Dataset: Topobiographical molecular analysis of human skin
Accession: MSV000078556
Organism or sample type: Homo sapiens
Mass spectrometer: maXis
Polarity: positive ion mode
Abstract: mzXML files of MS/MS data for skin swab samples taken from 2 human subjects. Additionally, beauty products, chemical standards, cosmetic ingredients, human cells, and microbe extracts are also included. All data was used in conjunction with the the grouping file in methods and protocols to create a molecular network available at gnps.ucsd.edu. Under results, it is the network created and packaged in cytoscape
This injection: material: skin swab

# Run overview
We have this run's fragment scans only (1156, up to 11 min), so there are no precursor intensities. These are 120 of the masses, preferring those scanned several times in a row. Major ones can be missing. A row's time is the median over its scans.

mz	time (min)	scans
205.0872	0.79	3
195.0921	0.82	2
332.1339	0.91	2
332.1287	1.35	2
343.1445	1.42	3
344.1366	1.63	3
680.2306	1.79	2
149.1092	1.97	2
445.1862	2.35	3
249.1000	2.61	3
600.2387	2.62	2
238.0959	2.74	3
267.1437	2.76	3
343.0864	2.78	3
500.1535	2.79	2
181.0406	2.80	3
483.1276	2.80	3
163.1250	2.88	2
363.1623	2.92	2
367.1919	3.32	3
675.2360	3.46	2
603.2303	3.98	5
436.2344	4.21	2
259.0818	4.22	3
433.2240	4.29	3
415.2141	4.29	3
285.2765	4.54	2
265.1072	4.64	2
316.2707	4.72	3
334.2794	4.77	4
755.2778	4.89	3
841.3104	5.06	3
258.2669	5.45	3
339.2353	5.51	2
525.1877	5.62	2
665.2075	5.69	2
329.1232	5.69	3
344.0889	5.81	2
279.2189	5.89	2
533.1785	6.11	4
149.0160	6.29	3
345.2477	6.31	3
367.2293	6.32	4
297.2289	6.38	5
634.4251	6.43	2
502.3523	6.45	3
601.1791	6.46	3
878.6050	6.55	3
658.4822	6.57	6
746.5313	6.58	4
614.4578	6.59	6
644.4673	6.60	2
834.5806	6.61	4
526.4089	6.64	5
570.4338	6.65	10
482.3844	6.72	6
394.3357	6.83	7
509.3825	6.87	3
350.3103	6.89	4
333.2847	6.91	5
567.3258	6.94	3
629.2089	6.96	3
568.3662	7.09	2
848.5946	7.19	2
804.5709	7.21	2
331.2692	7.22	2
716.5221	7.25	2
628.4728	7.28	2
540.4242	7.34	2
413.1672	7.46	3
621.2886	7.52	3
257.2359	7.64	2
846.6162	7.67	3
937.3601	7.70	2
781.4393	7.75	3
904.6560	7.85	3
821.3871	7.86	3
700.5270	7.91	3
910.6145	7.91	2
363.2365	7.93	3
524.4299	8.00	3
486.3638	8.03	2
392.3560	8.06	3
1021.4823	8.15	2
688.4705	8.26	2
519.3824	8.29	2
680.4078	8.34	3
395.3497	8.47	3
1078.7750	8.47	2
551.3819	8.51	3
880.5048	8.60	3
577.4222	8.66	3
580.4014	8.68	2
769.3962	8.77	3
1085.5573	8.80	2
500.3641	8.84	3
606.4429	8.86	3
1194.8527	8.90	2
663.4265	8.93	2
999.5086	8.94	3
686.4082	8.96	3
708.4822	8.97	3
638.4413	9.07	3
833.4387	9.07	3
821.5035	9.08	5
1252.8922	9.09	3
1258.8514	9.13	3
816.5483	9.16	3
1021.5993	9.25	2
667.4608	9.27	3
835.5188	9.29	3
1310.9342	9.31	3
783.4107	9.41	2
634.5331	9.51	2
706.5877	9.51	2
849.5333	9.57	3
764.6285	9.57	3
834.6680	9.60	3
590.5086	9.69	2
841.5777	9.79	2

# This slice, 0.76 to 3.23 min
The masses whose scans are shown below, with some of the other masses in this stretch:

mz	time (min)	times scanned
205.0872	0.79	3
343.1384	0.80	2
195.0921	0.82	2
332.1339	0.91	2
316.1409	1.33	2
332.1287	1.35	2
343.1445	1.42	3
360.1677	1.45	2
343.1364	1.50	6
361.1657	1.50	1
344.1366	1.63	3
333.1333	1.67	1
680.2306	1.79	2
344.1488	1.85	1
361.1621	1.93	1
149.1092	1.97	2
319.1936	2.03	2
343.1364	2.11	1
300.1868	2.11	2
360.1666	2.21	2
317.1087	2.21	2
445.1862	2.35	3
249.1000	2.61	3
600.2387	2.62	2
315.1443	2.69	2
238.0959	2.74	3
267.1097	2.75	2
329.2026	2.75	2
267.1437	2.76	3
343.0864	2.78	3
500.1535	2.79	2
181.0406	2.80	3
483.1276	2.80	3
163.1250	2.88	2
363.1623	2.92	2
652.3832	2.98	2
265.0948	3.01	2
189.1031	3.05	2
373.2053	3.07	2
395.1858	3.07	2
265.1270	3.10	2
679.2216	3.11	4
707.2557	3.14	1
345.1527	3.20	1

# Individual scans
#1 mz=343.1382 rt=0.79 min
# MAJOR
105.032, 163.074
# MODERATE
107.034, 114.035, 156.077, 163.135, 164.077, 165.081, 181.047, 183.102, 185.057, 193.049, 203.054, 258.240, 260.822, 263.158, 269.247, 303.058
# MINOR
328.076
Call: Losses from the precursor: C6H12O6 to 163.074. Ion formula probably C16H23O8+. (p = 0.65).
Candidates for C16H22O8 [M+H]+, with the chance of each: 10% O=C(OCCCOC1OC(CO)C(O)C(O)C1O)c1ccccc1 (in silico); 90% not listed

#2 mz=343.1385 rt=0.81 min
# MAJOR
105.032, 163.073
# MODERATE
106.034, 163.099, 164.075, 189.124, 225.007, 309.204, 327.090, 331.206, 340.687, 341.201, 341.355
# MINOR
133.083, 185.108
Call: Losses from the precursor: C6H12O6 to 163.073. Ion formula probably C16H23O8+. This ion alone may not settle the call. (p = 0.62)

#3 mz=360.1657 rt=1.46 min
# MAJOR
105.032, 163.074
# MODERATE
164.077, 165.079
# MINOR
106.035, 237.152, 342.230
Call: Ion C16H26NO8+, likely [M+NH4]+ of C16H22O8; structure open. A better scan would help confirm this. (p = 0.74)

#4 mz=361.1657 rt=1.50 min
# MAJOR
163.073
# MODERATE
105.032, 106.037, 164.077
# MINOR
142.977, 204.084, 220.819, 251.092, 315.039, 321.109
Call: Ion formula probably C20H25O6+. This ion alone may not settle the call. (p = 0.70)

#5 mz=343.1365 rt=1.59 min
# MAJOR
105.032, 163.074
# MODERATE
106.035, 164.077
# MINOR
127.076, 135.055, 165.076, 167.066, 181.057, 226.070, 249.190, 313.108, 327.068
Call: Losses from the precursor: C6H12O6 to 163.074. Ion formula probably C16H23O8+. (p = 0.65).
Candidates for C16H22O8 [M+H]+, with the chance of each: 10% O=C(OCCCOC1OC(CO)C(O)C(O)C1O)c1ccccc1 (in silico); 90% not listed

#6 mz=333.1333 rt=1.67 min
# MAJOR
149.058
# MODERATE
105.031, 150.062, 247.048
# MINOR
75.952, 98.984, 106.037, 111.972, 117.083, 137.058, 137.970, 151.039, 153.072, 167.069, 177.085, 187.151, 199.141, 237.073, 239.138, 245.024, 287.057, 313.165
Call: Ion formula probably C18H21O6+. This ion alone may not settle the call. (p = 0.76)

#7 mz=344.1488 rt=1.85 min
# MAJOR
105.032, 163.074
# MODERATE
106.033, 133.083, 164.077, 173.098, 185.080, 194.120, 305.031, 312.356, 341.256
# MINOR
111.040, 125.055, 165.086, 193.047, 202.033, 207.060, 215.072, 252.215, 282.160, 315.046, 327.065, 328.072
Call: Ion formula probably C19H22NO5+. A better scan would help confirm this. (p = 0.77)

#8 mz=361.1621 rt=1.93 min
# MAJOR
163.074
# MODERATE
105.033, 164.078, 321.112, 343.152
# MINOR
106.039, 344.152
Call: Ion formula probably C20H25O6+. This ion alone may not settle the call. (p = 0.54)

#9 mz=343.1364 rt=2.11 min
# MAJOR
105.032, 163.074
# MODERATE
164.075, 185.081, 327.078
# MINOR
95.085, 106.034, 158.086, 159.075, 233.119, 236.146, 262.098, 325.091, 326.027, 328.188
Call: Losses from the precursor: C6H12O6 to 163.074. Ion formula probably C16H23O8+. This ion alone may not settle the call. (p = 0.67)

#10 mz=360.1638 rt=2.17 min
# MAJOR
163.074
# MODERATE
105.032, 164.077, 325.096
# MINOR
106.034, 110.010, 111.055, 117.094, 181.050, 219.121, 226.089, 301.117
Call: Ion C16H26NO8+, likely [M+NH4]+ of C16H22O8; structure open. A better scan would help confirm this. (p = 0.73)

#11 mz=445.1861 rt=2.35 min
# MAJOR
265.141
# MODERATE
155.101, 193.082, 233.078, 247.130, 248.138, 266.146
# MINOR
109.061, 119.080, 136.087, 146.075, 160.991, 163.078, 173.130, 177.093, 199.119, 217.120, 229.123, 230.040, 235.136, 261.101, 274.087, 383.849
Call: Ion formula probably C22H30NaO8+. A better scan would help confirm this. (p = 0.57)

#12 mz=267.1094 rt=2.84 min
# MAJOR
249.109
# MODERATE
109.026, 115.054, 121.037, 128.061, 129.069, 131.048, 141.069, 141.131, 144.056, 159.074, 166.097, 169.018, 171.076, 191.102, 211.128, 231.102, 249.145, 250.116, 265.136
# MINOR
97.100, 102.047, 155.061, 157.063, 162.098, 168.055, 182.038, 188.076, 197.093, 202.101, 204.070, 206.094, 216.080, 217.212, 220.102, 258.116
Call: Ion formula probably C14H16N2NaO2+. This ion alone may not settle the call. Much of the strong signal is not assigned to this ion.

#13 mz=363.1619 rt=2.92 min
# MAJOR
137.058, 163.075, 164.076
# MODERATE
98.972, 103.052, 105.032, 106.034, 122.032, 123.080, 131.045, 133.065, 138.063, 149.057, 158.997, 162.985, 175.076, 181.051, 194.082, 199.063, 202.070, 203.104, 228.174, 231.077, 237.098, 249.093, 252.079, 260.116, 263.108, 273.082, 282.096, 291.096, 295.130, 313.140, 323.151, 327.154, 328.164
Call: Ion formula probably C20H24FO5+. A better scan would help confirm this. (p = 0.77)

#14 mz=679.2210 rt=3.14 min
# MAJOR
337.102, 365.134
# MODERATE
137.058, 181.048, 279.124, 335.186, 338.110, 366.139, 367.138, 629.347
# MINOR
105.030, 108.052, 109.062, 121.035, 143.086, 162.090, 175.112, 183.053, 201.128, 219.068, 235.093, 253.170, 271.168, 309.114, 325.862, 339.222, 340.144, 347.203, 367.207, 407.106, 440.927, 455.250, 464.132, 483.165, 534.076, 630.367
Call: Ion formula probably C30H40NaO16+. This ion alone may not settle the call. (p = 0.57)

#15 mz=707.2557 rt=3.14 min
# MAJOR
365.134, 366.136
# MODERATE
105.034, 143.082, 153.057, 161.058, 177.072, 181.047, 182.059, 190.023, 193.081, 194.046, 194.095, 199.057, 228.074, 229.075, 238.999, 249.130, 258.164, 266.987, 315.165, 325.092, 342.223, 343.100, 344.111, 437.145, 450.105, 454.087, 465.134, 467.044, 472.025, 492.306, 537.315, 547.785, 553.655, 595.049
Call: Ion formula probably C32H44NaO16+. A better scan would help confirm this. (p = 0.78)

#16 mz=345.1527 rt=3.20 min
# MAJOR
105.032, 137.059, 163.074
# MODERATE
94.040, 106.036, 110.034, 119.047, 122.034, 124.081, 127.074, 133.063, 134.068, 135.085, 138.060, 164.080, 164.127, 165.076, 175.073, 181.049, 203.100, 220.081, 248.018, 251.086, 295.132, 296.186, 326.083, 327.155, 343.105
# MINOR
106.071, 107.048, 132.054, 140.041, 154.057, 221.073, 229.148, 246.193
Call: Ion formula probably C14H26NaO8+. The call may need more than this one scan. (p = 0.54)

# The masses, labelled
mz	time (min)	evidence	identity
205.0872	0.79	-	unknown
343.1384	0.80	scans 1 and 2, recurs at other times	tentatively C16H23O8+ (perhaps background, or a peak's tail)
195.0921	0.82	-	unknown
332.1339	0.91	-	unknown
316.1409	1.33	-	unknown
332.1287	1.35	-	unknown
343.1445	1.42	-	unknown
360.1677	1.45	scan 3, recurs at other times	probably C16H22O8 [M+NH4]+ (perhaps background, or a peak's tail)
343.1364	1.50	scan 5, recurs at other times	tentatively C16H23O8+ (perhaps background, or a peak's tail)
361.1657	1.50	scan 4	tentatively C20H25O6+
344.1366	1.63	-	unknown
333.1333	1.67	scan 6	tentatively C18H21O6+
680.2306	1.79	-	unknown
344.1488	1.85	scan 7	tentatively C19H22NO5+
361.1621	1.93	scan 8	tentatively C20H25O6+
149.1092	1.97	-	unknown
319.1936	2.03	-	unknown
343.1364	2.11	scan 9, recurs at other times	tentatively C16H23O8+ (perhaps background, or a peak's tail)
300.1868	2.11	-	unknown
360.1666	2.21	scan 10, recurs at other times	probably C16H22O8 [M+NH4]+ (perhaps background, or a peak's tail)
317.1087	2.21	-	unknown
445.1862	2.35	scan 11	tentatively C22H30NaO8+
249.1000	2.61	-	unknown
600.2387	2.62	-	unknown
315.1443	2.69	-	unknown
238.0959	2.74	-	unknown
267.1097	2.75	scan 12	tentatively C14H16N2NaO2+ (the spectrum may be mixed)
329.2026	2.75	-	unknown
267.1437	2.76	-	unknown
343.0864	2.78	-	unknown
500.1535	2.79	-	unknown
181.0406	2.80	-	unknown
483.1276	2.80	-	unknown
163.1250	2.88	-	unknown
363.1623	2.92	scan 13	tentatively C20H24FO5+
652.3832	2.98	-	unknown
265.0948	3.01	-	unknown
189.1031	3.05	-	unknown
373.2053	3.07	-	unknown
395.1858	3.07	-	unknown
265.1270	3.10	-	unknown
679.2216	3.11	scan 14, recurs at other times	tentatively C30H40NaO16+ (perhaps background, or a peak's tail)
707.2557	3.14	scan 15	tentatively C32H44NaO16+
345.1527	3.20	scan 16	tentatively C14H26NaO8+